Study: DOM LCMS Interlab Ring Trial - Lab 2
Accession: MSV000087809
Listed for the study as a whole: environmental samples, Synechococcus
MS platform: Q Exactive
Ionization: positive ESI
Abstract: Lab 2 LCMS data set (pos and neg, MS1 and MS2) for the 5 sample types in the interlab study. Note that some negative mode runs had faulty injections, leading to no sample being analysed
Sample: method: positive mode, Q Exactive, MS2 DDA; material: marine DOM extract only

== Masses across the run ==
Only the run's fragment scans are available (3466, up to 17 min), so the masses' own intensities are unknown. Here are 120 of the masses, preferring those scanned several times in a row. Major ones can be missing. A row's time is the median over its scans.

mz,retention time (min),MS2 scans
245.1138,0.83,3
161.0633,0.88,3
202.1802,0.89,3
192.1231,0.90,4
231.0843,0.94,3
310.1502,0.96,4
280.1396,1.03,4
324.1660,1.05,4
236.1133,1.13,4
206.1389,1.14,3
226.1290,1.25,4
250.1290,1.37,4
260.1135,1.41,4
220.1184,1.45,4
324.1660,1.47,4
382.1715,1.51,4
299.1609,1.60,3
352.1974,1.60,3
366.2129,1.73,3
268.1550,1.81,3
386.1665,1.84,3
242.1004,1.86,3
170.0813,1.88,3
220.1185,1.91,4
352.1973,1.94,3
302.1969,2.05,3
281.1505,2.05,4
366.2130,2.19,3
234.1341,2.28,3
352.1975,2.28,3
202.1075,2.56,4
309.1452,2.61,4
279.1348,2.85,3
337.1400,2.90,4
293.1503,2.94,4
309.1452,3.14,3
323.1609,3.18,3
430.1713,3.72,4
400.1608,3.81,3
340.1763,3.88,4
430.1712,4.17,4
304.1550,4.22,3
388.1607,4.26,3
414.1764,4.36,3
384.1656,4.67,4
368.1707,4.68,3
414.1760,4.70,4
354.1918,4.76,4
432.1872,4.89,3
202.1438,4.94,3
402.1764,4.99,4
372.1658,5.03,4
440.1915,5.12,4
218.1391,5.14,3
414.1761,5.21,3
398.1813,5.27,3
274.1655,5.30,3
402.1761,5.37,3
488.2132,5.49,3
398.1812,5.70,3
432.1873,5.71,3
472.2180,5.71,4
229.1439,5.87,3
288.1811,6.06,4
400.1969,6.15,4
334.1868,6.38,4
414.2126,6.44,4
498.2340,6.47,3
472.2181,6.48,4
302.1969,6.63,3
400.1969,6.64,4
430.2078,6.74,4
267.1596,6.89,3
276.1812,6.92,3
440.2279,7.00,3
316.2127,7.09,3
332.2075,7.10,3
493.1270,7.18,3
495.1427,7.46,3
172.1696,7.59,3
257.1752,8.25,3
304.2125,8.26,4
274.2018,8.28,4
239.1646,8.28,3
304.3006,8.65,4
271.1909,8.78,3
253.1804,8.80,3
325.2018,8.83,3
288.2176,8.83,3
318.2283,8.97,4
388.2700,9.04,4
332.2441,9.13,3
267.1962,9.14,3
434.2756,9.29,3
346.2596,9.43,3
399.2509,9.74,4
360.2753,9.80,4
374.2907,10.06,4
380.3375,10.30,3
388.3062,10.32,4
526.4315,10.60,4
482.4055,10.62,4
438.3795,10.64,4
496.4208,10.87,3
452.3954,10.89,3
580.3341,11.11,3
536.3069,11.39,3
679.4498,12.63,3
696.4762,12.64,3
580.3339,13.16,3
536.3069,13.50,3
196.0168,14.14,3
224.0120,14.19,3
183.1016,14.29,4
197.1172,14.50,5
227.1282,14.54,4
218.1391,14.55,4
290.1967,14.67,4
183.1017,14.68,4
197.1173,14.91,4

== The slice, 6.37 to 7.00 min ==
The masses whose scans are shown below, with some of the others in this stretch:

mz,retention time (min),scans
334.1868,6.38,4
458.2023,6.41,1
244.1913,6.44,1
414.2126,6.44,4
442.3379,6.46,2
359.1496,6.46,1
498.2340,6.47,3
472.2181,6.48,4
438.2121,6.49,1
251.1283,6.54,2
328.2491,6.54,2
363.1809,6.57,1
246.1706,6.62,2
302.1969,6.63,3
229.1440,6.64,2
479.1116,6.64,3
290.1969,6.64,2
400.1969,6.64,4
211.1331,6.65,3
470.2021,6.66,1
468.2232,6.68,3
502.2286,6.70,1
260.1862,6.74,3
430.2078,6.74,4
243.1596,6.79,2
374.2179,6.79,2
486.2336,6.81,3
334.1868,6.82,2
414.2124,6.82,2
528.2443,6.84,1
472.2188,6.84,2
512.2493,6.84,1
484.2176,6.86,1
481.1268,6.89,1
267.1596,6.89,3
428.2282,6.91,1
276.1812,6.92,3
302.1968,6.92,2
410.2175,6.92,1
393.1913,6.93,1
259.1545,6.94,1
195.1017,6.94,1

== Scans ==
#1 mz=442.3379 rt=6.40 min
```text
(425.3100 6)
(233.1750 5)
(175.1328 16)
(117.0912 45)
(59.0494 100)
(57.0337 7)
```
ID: [M+NH4]+ of C21H44O8, probably PPG (7), CC(O)COC(C)COC(C)COC(C)COC(C)COC(C)COC(C)CO. Likely class: Organooxygen compounds.
Assigned peaks: 57.0337 C3H5O+; 59.0494 C3H7O+; 117.0912 C6H13O2+; 175.1328 C9H19O3+; 233.1750 C12H25O4+; 425.3100 C21H45O8+ (NH3 lost)
Ranked candidates for C21H44O8 [M+NH4]+: PPG (7), CC(O)COC(C)COC(C)COC(C)COC(C)COC(C)COC(C)CO 0.84; CC(O)COCC(C)OCC(C)OCC(C)OCC(C)OCC(C)OCC(C)O 0.03; other 0.13

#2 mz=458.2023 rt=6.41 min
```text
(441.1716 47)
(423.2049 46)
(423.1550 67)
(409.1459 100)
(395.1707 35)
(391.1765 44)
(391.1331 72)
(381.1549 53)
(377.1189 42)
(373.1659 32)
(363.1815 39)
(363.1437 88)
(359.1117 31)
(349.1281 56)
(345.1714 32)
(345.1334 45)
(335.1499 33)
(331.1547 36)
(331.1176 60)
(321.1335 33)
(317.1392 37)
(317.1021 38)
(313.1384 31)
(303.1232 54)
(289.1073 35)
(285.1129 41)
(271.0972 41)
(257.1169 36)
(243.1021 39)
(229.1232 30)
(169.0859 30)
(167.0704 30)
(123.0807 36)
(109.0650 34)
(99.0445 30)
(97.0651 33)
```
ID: Likely formula C21H28O10 ([M+NH4]+, ion C21H32NO10+).
Assigned peaks: 97.0651 C6H9O+; 99.0445 C5H7O2+; 109.0650 C7H9O+; 167.0704 C9H11O3+; 169.0859 C9H13O3+; 229.1232 C15H17O2+; 243.1021 C15H15O3+; 317.1392 C18H21O5+; 321.1335 C17H21O6+; 331.1176 C18H19O6+; 331.1547 C19H23O5+; 335.1499 C18H23O6+; 345.1334 C19H21O6+; 349.1281 C18H21O7+; 359.1117 C19H19O7+; 363.1437 C19H23O7+; 363.1815 C20H27O6+ (CH5NO4 lost); 381.1549 C19H25O8+ (C2H7NO2 lost); 395.1707 C20H27O8+ (CH5NO2 lost)

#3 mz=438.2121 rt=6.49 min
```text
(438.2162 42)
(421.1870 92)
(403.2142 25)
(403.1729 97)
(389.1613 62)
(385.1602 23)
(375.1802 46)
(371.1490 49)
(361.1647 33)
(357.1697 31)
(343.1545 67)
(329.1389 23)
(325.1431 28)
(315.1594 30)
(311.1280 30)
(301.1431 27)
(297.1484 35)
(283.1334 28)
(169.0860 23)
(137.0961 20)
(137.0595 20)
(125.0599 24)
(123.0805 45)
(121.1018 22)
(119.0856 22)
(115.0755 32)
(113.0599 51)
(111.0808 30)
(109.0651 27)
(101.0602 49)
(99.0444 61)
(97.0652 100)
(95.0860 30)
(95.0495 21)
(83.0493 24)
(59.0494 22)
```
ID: Likely formula C22H28O8 ([M+NH4]+, ion C22H32NO8+). This scan alone may not settle the call.
Assigned peaks: 59.0494 C3H7O+; 83.0493 C5H7O+; 95.0495 C6H7O+; 95.0860 C7H11+; 97.0652 C6H9O+; 99.0444 C5H7O2+; 101.0602 C5H9O2+; 109.0651 C7H9O+; 111.0808 C7H11O+; 113.0599 C6H9O2+; 115.0755 C6H11O2+; 119.0856 C9H11+; 125.0599 C7H9O2+; 137.0595 C8H9O2+; 169.0860 C9H13O3+; 297.1484 C19H21O3+; 301.1431 C18H21O4+; 311.1280 C19H19O4+; 315.1594 C19H23O4+; 325.1431 C20H21O4+; 329.1389 C19H21O5+; 343.1545 C20H23O5+; 357.1697 C21H25O5+; 361.1647 C20H25O6+ (C2H7NO2 lost); 371.1490 C21H23O6+; 375.1802 C21H27O6+ (CH5NO2 lost); 389.1613 C21H25O7+; 421.1870 C22H29O8+ (NH3 lost); 438.2162 precursor

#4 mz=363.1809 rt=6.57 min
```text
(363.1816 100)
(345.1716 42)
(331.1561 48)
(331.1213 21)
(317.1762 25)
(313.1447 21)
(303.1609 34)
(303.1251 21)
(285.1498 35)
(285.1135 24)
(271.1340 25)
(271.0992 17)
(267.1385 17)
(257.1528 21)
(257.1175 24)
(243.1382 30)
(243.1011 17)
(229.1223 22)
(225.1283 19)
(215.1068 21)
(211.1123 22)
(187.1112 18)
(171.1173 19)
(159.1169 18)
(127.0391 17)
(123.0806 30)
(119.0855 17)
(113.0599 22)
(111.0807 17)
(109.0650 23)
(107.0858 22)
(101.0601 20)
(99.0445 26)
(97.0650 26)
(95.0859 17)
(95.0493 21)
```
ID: Likely formula C20H26O6 ([M+H]+, ion C20H27O6+).
Assigned peaks: 95.0493 C6H7O+; 95.0859 C7H11+; 97.0650 C6H9O+; 99.0445 C5H7O2+; 101.0601 C5H9O2+; 107.0858 C8H11+; 109.0650 C7H9O+; 111.0807 C7H11O+; 113.0599 C6H9O2+; 119.0855 C9H11+; 127.0391 C6H7O3+; 159.1169 C12H15+; 171.1173 C13H15+; 187.1112 C13H15O+; 211.1123 C15H15O+; 215.1068 C14H15O2+; 225.1283 C16H17O+; 229.1223 C15H17O2+; 243.1011 C15H15O3+; 243.1382 C16H19O2+; 257.1175 C16H17O3+; 257.1528 C17H21O2+; 267.1385 C18H19O2+; 271.1340 C17H19O3+ (C3H8O3 lost); 313.1447 C19H21O4+; 363.1816 precursor

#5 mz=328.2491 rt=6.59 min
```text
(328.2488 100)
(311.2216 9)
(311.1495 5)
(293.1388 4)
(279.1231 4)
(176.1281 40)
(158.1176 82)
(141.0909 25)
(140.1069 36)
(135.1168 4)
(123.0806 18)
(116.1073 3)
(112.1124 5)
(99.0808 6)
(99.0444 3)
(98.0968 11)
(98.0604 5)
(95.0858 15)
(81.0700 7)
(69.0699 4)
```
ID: Tentatively CC(C)CC1NC(=O)CCCCCCCC(C)OC(=O)CC1O or a related isomer (C18H33NO4, [M+H]+).
Assigned peaks: 69.0699 C5H9+; 81.0700 C6H9+; 95.0858 C7H11+; 98.0604 C5H8NO+; 98.0968 C6H12N+; 99.0444 C5H7O2+; 99.0808 C6H11O+; 112.1124 C7H14N+; 116.1073 C6H14NO+; 135.1168 C10H15+; 140.1069 C8H14NO+; 141.0909 C8H13O2+; 158.1176 C8H16NO2+; 176.1281 C8H18NO3+; 311.2216 C18H31O4+ (NH3 lost); 328.2488 precursor

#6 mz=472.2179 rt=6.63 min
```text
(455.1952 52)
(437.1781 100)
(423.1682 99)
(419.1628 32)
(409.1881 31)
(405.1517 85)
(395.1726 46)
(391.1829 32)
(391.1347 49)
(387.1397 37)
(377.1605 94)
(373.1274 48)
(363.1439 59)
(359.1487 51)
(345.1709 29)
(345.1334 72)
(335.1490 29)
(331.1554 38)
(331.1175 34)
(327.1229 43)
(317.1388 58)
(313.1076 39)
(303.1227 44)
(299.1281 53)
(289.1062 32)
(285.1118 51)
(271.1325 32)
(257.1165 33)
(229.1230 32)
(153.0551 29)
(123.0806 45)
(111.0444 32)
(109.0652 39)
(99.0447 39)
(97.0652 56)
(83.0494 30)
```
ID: The ion is C22H34NO10+.
Assigned peaks: 83.0494 C5H7O+; 97.0652 C6H9O+; 99.0447 C5H7O2+; 109.0652 C7H9O+; 111.0444 C6H7O2+; 153.0551 C8H9O3+; 229.1230 C15H17O2+; 257.1165 C16H17O3+; 327.1229 C19H19O5+; 331.1554 C19H23O5+; 335.1490 C18H23O6+; 345.1334 C19H21O6+; 345.1709 C20H25O5+; 359.1487 C20H23O6+; 363.1439 C19H23O7+; 373.1274 C20H21O7+; 377.1605 C20H25O7+; 391.1829 C17H29NO9+•

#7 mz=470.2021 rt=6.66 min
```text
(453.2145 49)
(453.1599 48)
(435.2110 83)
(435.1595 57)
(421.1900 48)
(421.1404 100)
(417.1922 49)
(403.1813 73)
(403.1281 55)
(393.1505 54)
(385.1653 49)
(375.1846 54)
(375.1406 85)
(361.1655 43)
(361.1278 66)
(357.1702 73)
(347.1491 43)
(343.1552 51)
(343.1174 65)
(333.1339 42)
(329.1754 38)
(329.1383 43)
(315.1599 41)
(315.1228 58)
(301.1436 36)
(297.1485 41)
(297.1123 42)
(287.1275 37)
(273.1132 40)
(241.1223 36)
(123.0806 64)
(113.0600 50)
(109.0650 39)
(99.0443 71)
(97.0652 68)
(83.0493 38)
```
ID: Likely formula C22H28O10 ([M+NH4]+, ion C22H32NO10+).
Assigned peaks: 83.0493 C5H7O+; 97.0652 C6H9O+; 99.0443 C5H7O2+; 109.0650 C7H9O+; 113.0600 C6H9O2+; 241.1223 C16H17O2+; 273.1132 C16H17O4+; 287.1275 C17H19O4+; 297.1485 C19H21O3+; 301.1436 C18H21O4+; 315.1599 C19H23O4+; 329.1383 C19H21O5+; 329.1754 C20H25O4+; 333.1339 C18H21O6+; 343.1174 C19H19O6+; 343.1552 C20H23O5+; 347.1491 C19H23O6+; 357.1702 C21H25O5+; 361.1278 C19H21O7+; 361.1655 C20H25O6+

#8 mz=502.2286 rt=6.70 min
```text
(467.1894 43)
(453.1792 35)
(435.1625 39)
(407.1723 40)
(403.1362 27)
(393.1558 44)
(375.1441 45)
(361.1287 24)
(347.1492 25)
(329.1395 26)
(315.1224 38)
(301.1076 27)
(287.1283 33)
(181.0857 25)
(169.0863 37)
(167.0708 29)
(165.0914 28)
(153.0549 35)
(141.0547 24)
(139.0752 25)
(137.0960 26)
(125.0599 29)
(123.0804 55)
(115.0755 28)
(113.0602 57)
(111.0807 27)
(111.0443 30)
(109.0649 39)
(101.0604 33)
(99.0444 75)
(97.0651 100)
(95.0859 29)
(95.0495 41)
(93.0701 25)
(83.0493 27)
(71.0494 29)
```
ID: Likely formula C23H32O11 ([M+NH4]+, ion C23H36NO11+).
Assigned peaks: 71.0494 C4H7O+; 83.0493 C5H7O+; 93.0701 C7H9+; 95.0495 C6H7O+; 95.0859 C7H11+; 97.0651 C6H9O+; 99.0444 C5H7O2+; 101.0604 C5H9O2+; 109.0649 C7H9O+; 111.0443 C6H7O2+; 111.0807 C7H11O+; 113.0602 C6H9O2+; 115.0755 C6H11O2+; 125.0599 C7H9O2+; 139.0752 C8H11O2+; 141.0547 C7H9O3+; 153.0549 C8H9O3+; 165.0914 C10H13O2+; 167.0708 C9H11O3+; 169.0863 C9H13O3+; 181.0857 C10H13O3+; 375.1441 C20H23O7+; 393.1558 C20H25O8+

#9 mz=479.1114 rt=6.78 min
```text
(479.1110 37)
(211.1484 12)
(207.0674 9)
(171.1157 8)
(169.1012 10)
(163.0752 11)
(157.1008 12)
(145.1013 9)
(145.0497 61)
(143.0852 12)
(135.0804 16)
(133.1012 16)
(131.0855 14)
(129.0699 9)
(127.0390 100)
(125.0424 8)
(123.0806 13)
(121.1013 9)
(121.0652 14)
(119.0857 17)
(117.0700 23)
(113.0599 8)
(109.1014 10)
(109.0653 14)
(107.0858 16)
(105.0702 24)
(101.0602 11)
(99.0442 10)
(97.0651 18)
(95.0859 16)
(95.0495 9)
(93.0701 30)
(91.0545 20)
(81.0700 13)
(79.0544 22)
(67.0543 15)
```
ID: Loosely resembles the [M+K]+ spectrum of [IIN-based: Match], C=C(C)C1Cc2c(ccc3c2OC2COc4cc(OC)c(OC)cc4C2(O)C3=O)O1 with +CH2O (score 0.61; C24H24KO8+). Ranked ion formulas (unconfirmed): C22H24O10P+, score 0.16; C29H19O7+, score 0.09. Fragments with one fitting formula: 169.1012 C13H13+, 157.1008 C12H13+, 145.1013 C11H13+, 145.0497 C6H9O4+, 143.0852 C11H11+, 135.0804 C9H11O+, 133.1012 C10H13+, 131.0855 C10H11+, 129.0699 C10H9+, 127.0390 C6H7O3+, 121.0652 C8H9O+, 119.0857 C9H11+, 117.0700 C9H9+, 113.0599 C6H9O2+, 109.1014 C8H13+, 109.0653 C7H9O+, 107.0858 C8H11+, 105.0702 C8H9+, 101.0602 C5H9O2+, 99.0442 C5H7O2+, 97.0651 C6H9O+, 95.0859 C7H11+, 95.0495 C6H7O+, 93.0701 C7H9+, 91.0545 C7H7+, 81.0700 C6H9+, 79.0544 C6H7+, 67.0543 C5H7+.

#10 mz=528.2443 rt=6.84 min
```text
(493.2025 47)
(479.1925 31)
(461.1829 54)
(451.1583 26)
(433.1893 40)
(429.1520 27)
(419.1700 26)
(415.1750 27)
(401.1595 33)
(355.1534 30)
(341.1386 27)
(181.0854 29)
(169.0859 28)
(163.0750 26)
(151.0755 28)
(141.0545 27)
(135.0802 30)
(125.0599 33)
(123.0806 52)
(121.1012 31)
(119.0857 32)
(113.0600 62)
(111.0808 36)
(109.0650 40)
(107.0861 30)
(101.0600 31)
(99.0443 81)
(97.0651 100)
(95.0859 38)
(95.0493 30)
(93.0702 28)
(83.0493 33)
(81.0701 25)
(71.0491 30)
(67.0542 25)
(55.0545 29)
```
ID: Best ion formula, uncertain: C25H38NO11+.
Assigned peaks: 55.0545 C4H7+; 67.0542 C5H7+; 71.0491 C4H7O+; 81.0701 C6H9+; 83.0493 C5H7O+; 93.0702 C7H9+; 95.0493 C6H7O+; 95.0859 C7H11+; 97.0651 C6H9O+; 99.0443 C5H7O2+; 101.0600 C5H9O2+; 107.0861 C8H11+; 109.0650 C7H9O+; 111.0808 C7H11O+; 113.0600 C6H9O2+; 119.0857 C9H11+; 125.0599 C7H9O2+; 135.0802 C9H11O+; 141.0545 C7H9O3+; 151.0755 C9H11O2+; 163.0750 C10H11O2+; 169.0859 C9H13O3+; 181.0854 C10H13O3+; 401.1595 C22H25O7+; 415.1750 C23H27O7+; 419.1700 C22H27O8+; 451.1583 C22H27O10+; 479.1925 C24H31O10+

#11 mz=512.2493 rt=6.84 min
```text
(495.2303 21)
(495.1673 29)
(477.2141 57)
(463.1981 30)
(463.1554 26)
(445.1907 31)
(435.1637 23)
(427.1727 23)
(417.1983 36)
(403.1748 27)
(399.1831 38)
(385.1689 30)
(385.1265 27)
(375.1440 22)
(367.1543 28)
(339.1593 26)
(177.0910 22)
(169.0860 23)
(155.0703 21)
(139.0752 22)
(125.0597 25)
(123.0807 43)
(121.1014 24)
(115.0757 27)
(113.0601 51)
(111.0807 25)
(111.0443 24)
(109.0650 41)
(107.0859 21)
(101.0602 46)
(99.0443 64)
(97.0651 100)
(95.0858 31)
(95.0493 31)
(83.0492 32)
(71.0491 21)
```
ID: Best ion formula, uncertain: C25H38NO10+.
Assigned peaks: 71.0491 C4H7O+; 83.0492 C5H7O+; 95.0493 C6H7O+; 95.0858 C7H11+; 97.0651 C6H9O+; 99.0443 C5H7O2+; 101.0602 C5H9O2+; 107.0859 C8H11+; 109.0650 C7H9O+; 111.0443 C6H7O2+; 111.0807 C7H11O+; 113.0601 C6H9O2+; 115.0757 C6H11O2+; 125.0597 C7H9O2+; 139.0752 C8H11O2+; 155.0703 C8H11O3+; 169.0860 C9H13O3+; 177.0910 C11H13O2+; 367.1543 C22H23O5+; 403.1748 C22H27O7+; 417.1983 C19H31NO9+•; 435.1637 C22H27O9+; 463.1981 C24H31O9+

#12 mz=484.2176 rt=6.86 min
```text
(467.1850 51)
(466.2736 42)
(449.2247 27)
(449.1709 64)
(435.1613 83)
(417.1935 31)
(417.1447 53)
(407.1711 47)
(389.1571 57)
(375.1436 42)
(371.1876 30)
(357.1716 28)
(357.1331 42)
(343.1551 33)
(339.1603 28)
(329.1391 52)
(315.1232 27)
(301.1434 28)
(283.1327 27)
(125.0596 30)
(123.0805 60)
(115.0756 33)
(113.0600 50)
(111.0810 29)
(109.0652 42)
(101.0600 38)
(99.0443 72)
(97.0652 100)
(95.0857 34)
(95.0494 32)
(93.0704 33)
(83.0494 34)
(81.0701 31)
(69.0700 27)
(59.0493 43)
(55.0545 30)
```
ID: Likely formula C23H30O10 ([M+NH4]+, ion C23H34NO10+).
Assigned peaks: 55.0545 C4H7+; 59.0493 C3H7O+; 69.0700 C5H9+; 81.0701 C6H9+; 83.0494 C5H7O+; 93.0704 C7H9+; 95.0494 C6H7O+; 95.0857 C7H11+; 97.0652 C6H9O+; 99.0443 C5H7O2+; 101.0600 C5H9O2+; 109.0652 C7H9O+; 111.0810 C7H11O+; 113.0600 C6H9O2+; 115.0756 C6H11O2+; 125.0596 C7H9O2+; 301.1434 C18H21O4+; 339.1603 C21H23O4+; 343.1551 C20H23O5+; 357.1331 C20H21O6+; 375.1436 C20H23O7+; 407.1711 C21H27O8+ (C2H7NO2 lost)

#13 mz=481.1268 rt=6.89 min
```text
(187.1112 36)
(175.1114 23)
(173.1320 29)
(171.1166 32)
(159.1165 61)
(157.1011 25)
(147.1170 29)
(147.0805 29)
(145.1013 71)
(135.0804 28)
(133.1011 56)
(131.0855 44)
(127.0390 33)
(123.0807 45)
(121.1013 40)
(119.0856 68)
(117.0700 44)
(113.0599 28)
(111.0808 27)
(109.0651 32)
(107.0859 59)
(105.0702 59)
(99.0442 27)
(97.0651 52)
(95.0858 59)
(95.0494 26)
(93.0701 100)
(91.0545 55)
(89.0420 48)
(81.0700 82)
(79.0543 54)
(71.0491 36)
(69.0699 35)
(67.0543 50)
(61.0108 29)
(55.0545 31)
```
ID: Ranked ion formulas (unconfirmed): C27H22NaO7+, score 0.13. Fragments with one fitting formula: 173.1320 C13H17+, 171.1166 C13H15+, 159.1165 C12H15+, 157.1011 C12H13+, 147.1170 C11H15+, 145.1013 C11H13+, 135.0804 C9H11O+, 133.1011 C10H13+, 131.0855 C10H11+, 127.0390 C6H7O3+, 119.0856 C9H11+, 117.0700 C9H9+, 113.0599 C6H9O2+, 111.0808 C7H11O+, 109.0651 C7H9O+, 107.0859 C8H11+, 105.0702 C8H9+, 99.0442 C5H7O2+, 97.0651 C6H9O+, 95.0858 C7H11+, 95.0494 C6H7O+, 93.0701 C7H9+, 91.0545 C7H7+, 81.0700 C6H9+, 79.0543 C6H7+, 71.0491 C4H7O+, 69.0699 C5H9+, 67.0543 C5H7+, 55.0545 C4H7+.

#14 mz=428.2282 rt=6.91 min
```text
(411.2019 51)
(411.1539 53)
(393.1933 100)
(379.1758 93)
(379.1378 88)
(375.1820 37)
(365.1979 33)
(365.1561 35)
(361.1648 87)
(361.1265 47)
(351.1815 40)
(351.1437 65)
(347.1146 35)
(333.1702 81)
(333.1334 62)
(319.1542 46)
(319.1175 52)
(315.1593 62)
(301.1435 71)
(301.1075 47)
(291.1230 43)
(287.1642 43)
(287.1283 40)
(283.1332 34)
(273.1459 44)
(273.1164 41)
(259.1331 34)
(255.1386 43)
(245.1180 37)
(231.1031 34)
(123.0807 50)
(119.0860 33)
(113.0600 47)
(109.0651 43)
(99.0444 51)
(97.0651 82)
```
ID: Likely formula C21H30O8 ([M+NH4]+, ion C21H34NO8+).
Assigned peaks: 97.0651 C6H9O+; 99.0444 C5H7O2+; 109.0651 C7H9O+; 113.0600 C6H9O2+; 119.0860 C9H11+; 283.1332 C18H19O3+; 287.1642 C18H23O3+; 301.1435 C18H21O4+; 315.1593 C19H23O4+; 319.1542 C18H23O5+; 333.1334 C18H21O6+; 333.1702 C19H25O5+; 351.1437 C18H23O7+; 351.1815 C19H27O6+ (C2H7NO2 lost); 361.1648 C20H25O6+; 379.1758 C20H27O7+; 411.2019 C21H31O8+ (NH3 lost)

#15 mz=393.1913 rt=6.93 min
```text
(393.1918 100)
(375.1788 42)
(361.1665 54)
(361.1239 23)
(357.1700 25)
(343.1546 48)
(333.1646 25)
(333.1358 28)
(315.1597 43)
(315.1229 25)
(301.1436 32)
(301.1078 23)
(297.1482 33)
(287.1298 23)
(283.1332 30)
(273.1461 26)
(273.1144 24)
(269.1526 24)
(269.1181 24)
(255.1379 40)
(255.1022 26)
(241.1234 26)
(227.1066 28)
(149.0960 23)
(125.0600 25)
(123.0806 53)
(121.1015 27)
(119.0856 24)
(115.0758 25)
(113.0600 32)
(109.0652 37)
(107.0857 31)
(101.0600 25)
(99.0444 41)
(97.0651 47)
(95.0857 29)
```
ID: Appears at about the same time as scan 14, and together they fit one molecule, C21H30O8, as [M+NH4]+ there and [M+H-H2O]+ here. The ion is then C21H29O7+.
Assigned peaks: 95.0857 C7H11+; 97.0651 C6H9O+; 99.0444 C5H7O2+; 101.0600 C5H9O2+; 107.0857 C8H11+; 109.0652 C7H9O+; 113.0600 C6H9O2+; 115.0758 C6H11O2+; 119.0856 C9H11+; 125.0600 C7H9O2+; 149.0960 C10H13O+; 227.1066 C15H15O2+; 241.1234 C16H17O2+; 255.1379 C17H19O2+; 283.1332 C18H19O3+; 297.1482 C19H21O3+; 301.1436 C18H21O4+ (C3H8O3 lost); 315.1229 C18H19O5+; 315.1597 C19H23O4+ (C2H6O3 lost); 343.1546 C20H23O5+; 357.1700 C21H25O5+ (2 H2O lost); 393.1918 precursor

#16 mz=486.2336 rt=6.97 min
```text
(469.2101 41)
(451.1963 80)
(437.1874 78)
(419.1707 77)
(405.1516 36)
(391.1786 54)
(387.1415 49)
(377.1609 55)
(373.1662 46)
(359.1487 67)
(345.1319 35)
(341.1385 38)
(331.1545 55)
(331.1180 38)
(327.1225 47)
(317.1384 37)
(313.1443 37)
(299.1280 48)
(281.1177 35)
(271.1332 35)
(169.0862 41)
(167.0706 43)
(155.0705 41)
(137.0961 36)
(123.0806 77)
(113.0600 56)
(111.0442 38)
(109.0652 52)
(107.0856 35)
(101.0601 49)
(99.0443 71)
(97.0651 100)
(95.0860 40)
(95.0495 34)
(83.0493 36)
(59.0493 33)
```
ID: The ion is C23H36NO10+.
Assigned peaks: 59.0493 C3H7O+; 83.0493 C5H7O+; 95.0495 C6H7O+; 95.0860 C7H11+; 97.0651 C6H9O+; 99.0443 C5H7O2+; 101.0601 C5H9O2+; 107.0856 C8H11+; 109.0652 C7H9O+; 111.0442 C6H7O2+; 113.0600 C6H9O2+; 155.0705 C8H11O3+; 167.0706 C9H11O3+; 169.0862 C9H13O3+; 341.1385 C20H21O5+; 359.1487 C20H23O6+; 373.1662 C21H25O6+; 377.1609 C20H25O7+; 419.1707 C22H27O8+; 451.1963 C23H31O9+ (H2O + NH3 lost)

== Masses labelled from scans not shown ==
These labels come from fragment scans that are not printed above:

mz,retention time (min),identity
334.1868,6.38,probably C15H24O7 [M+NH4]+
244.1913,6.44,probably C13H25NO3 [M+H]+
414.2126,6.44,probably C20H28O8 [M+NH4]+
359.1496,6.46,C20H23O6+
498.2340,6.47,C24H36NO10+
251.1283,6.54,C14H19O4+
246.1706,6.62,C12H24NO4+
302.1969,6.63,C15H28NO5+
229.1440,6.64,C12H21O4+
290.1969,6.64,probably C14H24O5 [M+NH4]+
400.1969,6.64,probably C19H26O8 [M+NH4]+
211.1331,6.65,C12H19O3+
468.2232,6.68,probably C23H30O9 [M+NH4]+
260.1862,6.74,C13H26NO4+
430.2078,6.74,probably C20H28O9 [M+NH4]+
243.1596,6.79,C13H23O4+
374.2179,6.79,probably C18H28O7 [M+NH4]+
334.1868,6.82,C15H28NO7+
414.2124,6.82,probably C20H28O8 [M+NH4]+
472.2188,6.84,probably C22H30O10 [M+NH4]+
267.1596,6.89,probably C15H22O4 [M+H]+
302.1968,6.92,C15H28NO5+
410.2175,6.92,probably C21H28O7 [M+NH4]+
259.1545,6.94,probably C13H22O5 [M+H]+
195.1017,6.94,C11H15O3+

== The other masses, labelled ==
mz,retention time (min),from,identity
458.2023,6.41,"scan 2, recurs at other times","probably C21H28O10 [M+NH4]+ (perhaps background, or a peak's tail)"
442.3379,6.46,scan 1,"likely PPG (7), C21H44O8 [M+NH4]+, usually a lab contaminant"
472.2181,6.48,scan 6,C22H34NO10+
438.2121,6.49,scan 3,probably C22H28O8 [M+NH4]+
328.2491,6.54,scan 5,"tentatively CC(C)CC1NC(=O)CCCCCCCC(C)OC(=O)CC1O or an isomer, C18H33NO4 [M+H]+"
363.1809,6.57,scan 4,probably C20H26O6 [M+H]+
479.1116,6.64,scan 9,unassigned
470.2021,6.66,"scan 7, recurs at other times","probably C22H28O10 [M+NH4]+ (perhaps background, or a peak's tail)"
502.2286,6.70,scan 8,probably C23H32O11 [M+NH4]+
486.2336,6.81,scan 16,C23H36NO10+
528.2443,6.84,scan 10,tentatively C25H38NO11+
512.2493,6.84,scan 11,tentatively C25H38NO10+
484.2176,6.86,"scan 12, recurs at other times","probably C23H30O10 [M+NH4]+ (perhaps background, or a peak's tail)"
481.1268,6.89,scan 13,unassigned
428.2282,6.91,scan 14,probably C21H30O8 [M+NH4]+
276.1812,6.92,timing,probably [M+NH4]+ of the molecule that gives 259.1545 (C13H22O5)
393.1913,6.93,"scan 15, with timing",probably [M+H-H2O]+ of the molecule that gives 428.2282 (C21H30O8)

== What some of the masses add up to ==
- At 6.91 min, 2 masses probably come from one molecule, C21H30O8: 428.2282 [M+NH4]+ and 393.1913 [M+H-H2O]+.
- At 6.94 min, 2 masses probably come from one molecule, C13H22O5: 259.1545 [M+H]+ and 276.1812 [M+NH4]+.